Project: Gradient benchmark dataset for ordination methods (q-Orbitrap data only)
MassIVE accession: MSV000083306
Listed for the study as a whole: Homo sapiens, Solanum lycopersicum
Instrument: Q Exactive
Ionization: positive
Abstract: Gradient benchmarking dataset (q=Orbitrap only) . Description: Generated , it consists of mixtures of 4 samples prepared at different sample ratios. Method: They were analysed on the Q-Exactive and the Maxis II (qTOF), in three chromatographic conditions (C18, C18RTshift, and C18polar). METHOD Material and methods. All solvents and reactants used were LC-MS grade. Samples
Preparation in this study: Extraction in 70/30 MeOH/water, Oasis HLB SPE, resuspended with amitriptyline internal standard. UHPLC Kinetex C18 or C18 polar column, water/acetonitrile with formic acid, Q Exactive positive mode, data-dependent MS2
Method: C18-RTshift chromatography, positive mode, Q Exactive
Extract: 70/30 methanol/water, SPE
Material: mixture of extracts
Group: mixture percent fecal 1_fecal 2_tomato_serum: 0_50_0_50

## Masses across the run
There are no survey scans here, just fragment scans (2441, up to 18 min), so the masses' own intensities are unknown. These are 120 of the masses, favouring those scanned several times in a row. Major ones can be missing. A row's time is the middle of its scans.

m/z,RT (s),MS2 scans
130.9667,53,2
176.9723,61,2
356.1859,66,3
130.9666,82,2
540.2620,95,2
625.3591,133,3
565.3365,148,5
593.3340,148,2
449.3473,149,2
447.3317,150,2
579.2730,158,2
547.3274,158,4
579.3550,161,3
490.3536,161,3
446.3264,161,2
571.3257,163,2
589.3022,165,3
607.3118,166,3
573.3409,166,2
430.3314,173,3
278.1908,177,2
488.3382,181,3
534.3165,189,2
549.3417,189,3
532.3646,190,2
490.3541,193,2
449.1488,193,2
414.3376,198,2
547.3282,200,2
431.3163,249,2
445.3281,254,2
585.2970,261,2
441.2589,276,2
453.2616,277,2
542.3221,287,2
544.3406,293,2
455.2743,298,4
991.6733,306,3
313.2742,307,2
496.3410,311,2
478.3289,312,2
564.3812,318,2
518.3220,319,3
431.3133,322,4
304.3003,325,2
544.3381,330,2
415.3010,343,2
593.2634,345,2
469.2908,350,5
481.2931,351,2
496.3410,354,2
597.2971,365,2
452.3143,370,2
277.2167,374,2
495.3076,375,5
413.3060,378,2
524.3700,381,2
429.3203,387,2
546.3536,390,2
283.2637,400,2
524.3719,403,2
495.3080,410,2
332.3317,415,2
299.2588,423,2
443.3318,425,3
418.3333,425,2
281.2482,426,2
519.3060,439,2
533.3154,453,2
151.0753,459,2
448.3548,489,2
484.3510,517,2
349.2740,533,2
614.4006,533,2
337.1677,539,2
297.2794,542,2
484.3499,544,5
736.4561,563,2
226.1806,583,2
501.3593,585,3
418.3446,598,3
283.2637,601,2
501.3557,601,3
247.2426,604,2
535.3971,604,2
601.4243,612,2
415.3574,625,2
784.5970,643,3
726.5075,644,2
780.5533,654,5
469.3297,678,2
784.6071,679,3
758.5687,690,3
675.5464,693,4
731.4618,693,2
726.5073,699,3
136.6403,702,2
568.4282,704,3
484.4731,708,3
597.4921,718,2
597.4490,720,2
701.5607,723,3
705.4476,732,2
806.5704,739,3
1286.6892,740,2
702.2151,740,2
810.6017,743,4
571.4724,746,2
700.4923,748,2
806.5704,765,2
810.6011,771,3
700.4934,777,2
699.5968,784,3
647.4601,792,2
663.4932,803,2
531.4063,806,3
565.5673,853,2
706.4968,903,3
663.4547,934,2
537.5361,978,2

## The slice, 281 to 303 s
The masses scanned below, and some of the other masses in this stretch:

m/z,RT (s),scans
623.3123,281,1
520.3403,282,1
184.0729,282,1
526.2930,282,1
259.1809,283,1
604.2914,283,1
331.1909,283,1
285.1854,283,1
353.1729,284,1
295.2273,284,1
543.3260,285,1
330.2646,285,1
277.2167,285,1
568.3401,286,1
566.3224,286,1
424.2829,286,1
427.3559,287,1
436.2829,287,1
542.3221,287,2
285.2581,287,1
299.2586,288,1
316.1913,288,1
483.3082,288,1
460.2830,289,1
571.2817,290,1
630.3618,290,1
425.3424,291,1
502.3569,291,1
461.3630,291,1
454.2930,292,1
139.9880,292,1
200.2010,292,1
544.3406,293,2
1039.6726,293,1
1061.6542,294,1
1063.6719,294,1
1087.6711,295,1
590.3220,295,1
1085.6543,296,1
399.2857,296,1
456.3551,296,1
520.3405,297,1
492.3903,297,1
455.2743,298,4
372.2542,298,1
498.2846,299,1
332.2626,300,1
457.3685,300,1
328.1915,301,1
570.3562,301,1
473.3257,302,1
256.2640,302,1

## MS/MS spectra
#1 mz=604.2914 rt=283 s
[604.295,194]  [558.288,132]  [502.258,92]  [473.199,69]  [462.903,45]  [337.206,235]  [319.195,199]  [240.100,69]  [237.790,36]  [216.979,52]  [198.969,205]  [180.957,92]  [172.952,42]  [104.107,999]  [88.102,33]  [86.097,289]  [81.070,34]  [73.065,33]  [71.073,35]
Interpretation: Small ions: 104.107 C5H14NO+, 86.097 C5H12N+. Possible markers: 104.107 (choline), 86.097 (leucine or isoleucine immonium).

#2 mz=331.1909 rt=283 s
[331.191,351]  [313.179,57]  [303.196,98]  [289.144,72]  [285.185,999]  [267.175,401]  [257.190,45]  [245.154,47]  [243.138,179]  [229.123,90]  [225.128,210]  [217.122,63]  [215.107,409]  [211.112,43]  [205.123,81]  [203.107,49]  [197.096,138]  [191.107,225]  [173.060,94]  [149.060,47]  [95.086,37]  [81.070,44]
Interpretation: C20H26O4, seen as [M+H]+. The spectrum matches carnosol, CC(C)c1cc2c(c(O)c1O)C13CCCC(C)(C)C1CC2OC3=O (MSI level 2).

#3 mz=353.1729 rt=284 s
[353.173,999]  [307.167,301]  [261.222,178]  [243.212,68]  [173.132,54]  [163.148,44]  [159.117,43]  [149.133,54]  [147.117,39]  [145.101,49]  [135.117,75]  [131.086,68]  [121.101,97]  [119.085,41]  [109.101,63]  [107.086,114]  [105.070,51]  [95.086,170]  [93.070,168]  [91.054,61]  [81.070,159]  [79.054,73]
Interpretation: Appears at about the same time as scan 2, and the two masses fit one molecule, C20H26O4, as [M+H]+ there and [M+Na]+ here. The ion is then C20H26NaO4+.
Ranked candidates for C20H26O4 [M+Na]+: 0.13 Carnosol, CC(C)c1cc2c(c(O)c1O)C13CCCC(C)(C)C1CC2OC3=O | 0.87 other

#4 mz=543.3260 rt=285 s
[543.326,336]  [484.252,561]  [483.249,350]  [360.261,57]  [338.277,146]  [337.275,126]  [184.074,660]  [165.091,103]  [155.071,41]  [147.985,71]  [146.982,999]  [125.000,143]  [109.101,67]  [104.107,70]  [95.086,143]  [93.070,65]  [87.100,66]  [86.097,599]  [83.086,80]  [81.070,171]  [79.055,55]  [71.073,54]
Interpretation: Precursor loses C3H9N to 484.252. Best ion formula, uncertain: C26H50NNaO7P+. The selected precursor is its M+1 isotope peak. (p = 0.55)

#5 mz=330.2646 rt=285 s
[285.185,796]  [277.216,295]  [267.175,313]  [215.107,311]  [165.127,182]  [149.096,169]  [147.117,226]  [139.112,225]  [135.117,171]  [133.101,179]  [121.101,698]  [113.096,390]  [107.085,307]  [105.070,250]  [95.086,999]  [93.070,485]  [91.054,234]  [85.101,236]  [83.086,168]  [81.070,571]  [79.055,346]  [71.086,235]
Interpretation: [M+NH4]+ of C18H32O4; a weak lead is CCCCCC1OC1CC1OC1CCCCCCCC(=O)O or something close to it. (p = 0.51).
Ranked candidates for C18H32O4 [M+NH4]+: 0.34 CCCCCC1OC1CC1OC1CCCCCCCC(=O)O | 0.66 other

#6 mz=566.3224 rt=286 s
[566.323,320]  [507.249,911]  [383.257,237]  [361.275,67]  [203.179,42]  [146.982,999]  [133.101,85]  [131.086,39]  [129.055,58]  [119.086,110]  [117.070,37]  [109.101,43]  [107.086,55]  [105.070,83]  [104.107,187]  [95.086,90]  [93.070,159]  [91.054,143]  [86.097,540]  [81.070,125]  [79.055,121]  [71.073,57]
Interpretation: Precursor loses C3H9N to 507.249. Likely formula C28H50NO7P ([M+Na]+, ion C28H50NNaO7P+). (p = 0.98)

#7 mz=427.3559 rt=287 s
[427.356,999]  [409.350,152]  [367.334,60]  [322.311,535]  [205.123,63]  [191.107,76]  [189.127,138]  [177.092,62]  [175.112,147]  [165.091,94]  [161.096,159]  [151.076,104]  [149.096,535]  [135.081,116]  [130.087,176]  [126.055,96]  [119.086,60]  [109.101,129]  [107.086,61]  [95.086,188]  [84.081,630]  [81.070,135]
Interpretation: Small ions: 149.096 C10H13O+, 130.087 C6H12NO2+, 95.086 C7H11+, 84.081 C5H10N+, 81.070 C6H9+. Possible markers: 84.081 (lysine or pipecolate immonium).

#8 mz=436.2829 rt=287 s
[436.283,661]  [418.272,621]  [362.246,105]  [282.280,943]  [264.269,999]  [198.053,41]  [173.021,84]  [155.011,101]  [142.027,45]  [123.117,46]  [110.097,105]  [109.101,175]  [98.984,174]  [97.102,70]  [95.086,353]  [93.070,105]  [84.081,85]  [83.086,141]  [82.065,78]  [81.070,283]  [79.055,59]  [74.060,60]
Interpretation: Precursor loses H2O to 418.272. A weak lead: LPE O-16:2, C21H42NO6P, [M+H]+. (p = 0.67)

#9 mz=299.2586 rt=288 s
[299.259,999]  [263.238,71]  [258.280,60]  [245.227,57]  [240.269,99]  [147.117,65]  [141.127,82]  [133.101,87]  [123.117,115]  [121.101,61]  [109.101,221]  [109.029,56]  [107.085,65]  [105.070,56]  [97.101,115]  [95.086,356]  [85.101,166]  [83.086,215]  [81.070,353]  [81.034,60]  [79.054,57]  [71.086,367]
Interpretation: Precursor loses 2 H2O to 263.238, 3 H2O to 245.227. A weak lead: MG 15:0, C18H36O4, [M+H-H2O]+. (p = 0.54)

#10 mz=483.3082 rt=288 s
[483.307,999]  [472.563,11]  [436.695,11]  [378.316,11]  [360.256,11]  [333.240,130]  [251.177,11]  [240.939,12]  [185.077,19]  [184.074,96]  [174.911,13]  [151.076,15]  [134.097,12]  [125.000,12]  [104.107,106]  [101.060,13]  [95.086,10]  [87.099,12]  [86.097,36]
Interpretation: Small ions: 151.076 C9H11O2+, 134.097 C9H12N+, 104.107 C5H14NO+, 101.060 C5H9O2+, 86.097 C5H12N+. Possible markers: 104.107 (choline).

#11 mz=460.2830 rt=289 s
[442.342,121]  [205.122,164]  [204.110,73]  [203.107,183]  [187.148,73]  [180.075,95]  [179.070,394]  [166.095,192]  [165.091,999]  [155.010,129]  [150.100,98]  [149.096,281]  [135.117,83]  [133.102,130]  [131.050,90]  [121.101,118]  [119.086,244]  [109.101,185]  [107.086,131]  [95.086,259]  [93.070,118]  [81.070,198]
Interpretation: Best ion formula, uncertain: C23H43NO6P+. This ion alone may not settle the call. (p = 0.85)

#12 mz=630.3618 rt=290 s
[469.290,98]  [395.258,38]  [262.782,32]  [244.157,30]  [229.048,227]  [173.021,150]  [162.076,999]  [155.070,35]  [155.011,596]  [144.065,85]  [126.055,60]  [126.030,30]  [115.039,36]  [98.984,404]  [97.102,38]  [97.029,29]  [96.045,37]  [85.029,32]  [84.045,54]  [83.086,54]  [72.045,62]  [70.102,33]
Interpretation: Small ions: 162.076 C6H12NO4+, 144.065 C6H10NO3+, 126.055 C6H8NO2+, 84.045 C4H6NO+, 72.045 C3H6NO+. Ranked ion formulas (unconfirmed): C28H57NO12P+, score 0.26; C33H53NNaO9+, score 0.14.

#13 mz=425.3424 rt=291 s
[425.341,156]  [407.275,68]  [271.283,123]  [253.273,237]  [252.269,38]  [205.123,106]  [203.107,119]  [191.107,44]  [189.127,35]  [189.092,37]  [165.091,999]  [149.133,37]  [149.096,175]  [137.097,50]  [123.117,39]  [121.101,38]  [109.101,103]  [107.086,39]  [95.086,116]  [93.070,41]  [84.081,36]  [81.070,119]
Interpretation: [M+H]+ of C29H44O2; a weak lead is alpha-Tocotrienol, CC(C)=CCCC(C)=CCCC(C)=CCCC1(C)CCc2c(C)c(O)c(C)c(C)c2O1 or something close to it. (p = 0.51).
Ranked candidates: 0.24 alpha-Tocotrienol, CC(C)=CCCC(C)=CCCC(C)=CCCC1(C)CCc2c(C)c(O)c(C)c(C)c2O1 as [M+H]+ | 0.08 CC(C)=CCCC(C)=CCCC(C)=CCCC(C)(O)CCc1c(C)c(O)c(C)c(C)c1O as [M+H-H2O]+ | 0.07 CC(C)=CCCC(C)=CCCC(C)=CCCC(C)(O)CCc1c(C)c(C)c(O)c(O)c1C as [M+H-H2O]+ | 0.05 CC(C)=CCCC(C)=CCCC(C)=CCCC(C)(O)CCc1c(C)c(C)c(C)c(O)c1O as [M+H-H2O]+ | 0.05 C=CC(=C(C)CCC=C(C)CCCC(C)C)C1(C)CCc2c(C)c(O)c(C)c(C)c2O1 as [M+H]+ | 0.51 other

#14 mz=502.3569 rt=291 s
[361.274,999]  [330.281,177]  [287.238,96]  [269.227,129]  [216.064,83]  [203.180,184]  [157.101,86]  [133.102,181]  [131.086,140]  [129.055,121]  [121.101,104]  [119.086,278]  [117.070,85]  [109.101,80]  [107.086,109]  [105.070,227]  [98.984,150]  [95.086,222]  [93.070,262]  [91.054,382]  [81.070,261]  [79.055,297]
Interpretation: Small ions: 119.086 C9H11+, 93.070 C7H9+, 91.054 C7H7+, 81.070 C6H9+, 79.055 C6H7+. Possible markers: 91.054 (benzyl or tropylium).

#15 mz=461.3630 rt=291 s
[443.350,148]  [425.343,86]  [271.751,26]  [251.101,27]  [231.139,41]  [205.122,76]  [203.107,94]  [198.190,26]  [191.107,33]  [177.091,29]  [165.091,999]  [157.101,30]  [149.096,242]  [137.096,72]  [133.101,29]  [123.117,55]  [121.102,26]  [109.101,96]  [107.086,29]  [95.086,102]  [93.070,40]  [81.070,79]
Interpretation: Ion formula C29H49O4+; adduct and structure open. (p = 1.00) Likely class: Prenol lipids.

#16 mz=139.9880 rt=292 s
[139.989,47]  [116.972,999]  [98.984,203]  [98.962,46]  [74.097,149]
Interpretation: Likely inorganic or metal-containing ion. (p = 0.80)

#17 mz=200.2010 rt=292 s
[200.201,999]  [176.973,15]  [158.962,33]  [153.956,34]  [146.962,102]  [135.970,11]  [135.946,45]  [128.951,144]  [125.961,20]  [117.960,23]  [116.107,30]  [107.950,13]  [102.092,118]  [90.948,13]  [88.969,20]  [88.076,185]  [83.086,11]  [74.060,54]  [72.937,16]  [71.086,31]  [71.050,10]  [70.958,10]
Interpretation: Likely formula C12H25NO ([M+H]+, ion C12H26NO+).

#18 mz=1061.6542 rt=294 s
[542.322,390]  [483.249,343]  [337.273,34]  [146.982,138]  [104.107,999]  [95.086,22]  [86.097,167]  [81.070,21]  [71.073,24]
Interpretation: Ion formula C52H100N2NaO14P2+; adduct and structure open. (p = 0.91)

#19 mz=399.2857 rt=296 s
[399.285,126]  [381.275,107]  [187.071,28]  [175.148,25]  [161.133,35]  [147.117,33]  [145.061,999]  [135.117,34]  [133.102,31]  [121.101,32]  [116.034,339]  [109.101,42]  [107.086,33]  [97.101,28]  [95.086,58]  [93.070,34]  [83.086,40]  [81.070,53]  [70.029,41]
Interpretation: Ion formula C21H39N2O5+; adduct and structure open. (p = 0.92)

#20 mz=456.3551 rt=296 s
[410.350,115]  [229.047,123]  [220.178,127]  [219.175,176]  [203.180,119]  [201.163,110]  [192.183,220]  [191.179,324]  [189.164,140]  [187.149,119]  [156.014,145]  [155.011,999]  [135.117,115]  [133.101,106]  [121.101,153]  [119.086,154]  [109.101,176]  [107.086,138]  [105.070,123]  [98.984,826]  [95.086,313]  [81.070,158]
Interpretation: Precursor loses CH2O2 to 410.350. Small ions: 119.086 C9H11+, 109.101 C8H13+, 107.086 C8H11+, 95.086 C7H11+, 81.070 C6H9+.

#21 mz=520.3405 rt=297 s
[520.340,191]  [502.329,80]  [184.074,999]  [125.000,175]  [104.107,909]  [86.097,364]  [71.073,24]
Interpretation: Lipid: LPC 18:2 (C26H50NO7P, [M+H]+).

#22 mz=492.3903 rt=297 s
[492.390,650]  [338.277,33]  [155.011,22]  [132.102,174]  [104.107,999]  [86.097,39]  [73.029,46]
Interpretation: Small ions: 132.102 C6H14NO2+, 104.107 C5H14NO+. Possible markers: 104.107 (choline). Ranked ion formulas (unconfirmed): C26H54NO7+, score 0.86.

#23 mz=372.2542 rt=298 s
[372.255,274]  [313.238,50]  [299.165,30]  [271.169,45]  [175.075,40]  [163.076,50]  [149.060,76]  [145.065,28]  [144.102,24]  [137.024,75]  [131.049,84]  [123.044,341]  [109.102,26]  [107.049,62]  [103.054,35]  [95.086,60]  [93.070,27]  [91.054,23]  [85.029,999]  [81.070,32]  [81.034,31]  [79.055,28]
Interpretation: Ion formula C23H34NO3+; adduct and structure open. (p = 0.92)

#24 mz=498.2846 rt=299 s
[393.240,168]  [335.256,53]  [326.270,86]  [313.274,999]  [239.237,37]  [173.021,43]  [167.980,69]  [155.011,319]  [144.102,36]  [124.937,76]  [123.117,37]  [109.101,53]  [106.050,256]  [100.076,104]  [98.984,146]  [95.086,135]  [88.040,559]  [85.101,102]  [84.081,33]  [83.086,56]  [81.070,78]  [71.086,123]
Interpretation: [M+H]+ of LPS 16:0, C22H44NO9P. (p = 0.93)

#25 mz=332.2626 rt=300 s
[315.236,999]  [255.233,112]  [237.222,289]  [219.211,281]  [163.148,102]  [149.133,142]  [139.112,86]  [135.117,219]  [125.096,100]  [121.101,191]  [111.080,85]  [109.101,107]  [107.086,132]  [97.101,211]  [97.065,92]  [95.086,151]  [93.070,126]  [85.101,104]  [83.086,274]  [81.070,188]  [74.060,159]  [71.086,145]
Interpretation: Precursor loses NH3 to 315.236. Best ion formula, uncertain: C18H38NO2S+. (p = 0.74)

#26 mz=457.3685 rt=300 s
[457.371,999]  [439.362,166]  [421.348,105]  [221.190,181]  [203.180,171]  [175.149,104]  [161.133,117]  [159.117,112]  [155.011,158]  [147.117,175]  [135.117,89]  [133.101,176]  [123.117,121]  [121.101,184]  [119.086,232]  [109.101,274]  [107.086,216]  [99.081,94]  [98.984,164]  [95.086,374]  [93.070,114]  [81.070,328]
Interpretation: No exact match. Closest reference: Panaxatriol, CC1(C)CCCC(C)(C2CCC3(C)C2C(O)CC2C4(C)CCC(O)C(C)(C)C4C(O)CC23C)O1 ([M+H-H2O]+ 459.3833), shifted by -2.0157 (-H2). 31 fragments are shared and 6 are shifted. That gives C30H49O3+. Treat the relationship as a lead only.

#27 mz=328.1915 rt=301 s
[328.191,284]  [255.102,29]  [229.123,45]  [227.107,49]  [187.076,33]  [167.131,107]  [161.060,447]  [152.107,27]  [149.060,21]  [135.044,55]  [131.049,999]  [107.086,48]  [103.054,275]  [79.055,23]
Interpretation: Ion formula C20H26NO3+; adduct and structure open. (p = 1.00)

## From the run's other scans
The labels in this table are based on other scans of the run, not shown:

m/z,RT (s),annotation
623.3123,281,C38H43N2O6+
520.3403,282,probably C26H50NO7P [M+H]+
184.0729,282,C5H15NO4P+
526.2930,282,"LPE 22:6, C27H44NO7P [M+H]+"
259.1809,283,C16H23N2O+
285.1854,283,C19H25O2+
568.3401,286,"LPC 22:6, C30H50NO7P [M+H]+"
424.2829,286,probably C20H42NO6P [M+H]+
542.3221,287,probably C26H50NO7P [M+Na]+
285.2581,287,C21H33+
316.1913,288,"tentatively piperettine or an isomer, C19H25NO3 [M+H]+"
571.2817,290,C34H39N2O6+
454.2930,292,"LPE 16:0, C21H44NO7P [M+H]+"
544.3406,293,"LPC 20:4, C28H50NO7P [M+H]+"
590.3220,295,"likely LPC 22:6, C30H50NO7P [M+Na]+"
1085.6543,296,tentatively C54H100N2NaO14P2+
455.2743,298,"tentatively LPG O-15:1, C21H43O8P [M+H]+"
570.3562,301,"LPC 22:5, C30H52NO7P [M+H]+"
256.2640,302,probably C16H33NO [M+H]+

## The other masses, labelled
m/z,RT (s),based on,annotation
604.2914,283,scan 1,unlabelled
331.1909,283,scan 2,"putatively carnosol, C20H26O4 [M+H]+"
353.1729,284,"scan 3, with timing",probably [M+Na]+ of the molecule that gives 331.1909 (putatively carnosol)
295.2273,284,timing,probably [M+H-H2O]+ of the molecule that gives 330.2646 (tentatively CCCCCC1OC1CC1OC1CCCCCCCC(=O)O or an isomer)
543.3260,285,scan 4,perhaps an isotope peak of C26H50NNaO7P+
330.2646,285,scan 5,"tentatively CCCCCC1OC1CC1OC1CCCCCCCC(=O)O or an isomer, C18H32O4 [M+NH4]+"
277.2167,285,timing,probably [M+H-2H2O]+ of the molecule that gives 330.2646 (tentatively CCCCCC1OC1CC1OC1CCCCCCCC(=O)O or an isomer)
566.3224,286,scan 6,probably C28H50NO7P [M+Na]+
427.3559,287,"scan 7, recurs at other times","unlabelled (perhaps background, or a peak's tail)"
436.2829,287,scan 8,"tentatively LPE O-16:2, C21H42NO6P [M+H]+"
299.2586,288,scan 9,"tentatively MG 15:0, C18H36O4 [M+H-H2O]+"
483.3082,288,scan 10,unlabelled
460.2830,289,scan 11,tentatively C23H43NO6P+
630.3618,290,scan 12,unlabelled
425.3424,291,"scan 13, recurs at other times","tentatively alpha-Tocotrienol or an isomer, C29H44O2 [M+H]+ (perhaps background, or a peak's tail)"
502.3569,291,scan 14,unlabelled
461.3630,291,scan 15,C29H49O4+
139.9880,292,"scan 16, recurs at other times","probably an inorganic or metal-containing ion (perhaps background, or a peak's tail)"
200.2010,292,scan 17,probably C12H25NO [M+H]+
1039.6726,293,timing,probably [2M+H]+ of the molecule that gives 520.3405 (LPC 18:2)
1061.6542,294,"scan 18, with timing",probably [2M+Na]+ of the molecule that gives 520.3405 (LPC 18:2)
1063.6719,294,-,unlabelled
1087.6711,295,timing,probably [2M+H]+ of the molecule that gives 544.3406 (LPC 20:4)
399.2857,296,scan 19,C21H39N2O5+
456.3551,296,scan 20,unlabelled
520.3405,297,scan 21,"LPC 18:2, C26H50NO7P [M+H]+"
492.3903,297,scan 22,unlabelled
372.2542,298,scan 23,C23H34NO3+
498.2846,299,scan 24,"LPS 16:0, C22H44NO9P [M+H]+"
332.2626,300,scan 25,tentatively C18H38NO2S+
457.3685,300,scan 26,C30H49O3+
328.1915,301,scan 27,C20H26NO3+
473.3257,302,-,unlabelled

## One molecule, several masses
- At 283 s, 2 masses probably come from one molecule, putatively carnosol (C20H26O4): 331.1909 [M+H]+ and 353.1729 [M+Na]+.
- At 285 s, 3 masses probably come from one molecule, tentatively CCCCCC1OC1CC1OC1CCCCCCCC(=O)O or an isomer (C18H32O4): 330.2646 [M+NH4]+, 295.2273 [M+H-H2O]+ and 277.2167 [M+H-2H2O]+.
- At 293 s, 2 masses probably come from one molecule, LPC 20:4 (C28H50NO7P): 544.3406 [M+H]+ and 1087.6711 [2M+H]+.
- At 297 s, 3 masses probably come from one molecule, LPC 18:2 (C26H50NO7P): 520.3405 [M+H]+, 1039.6726 [2M+H]+ and 1061.6542 [2M+Na]+.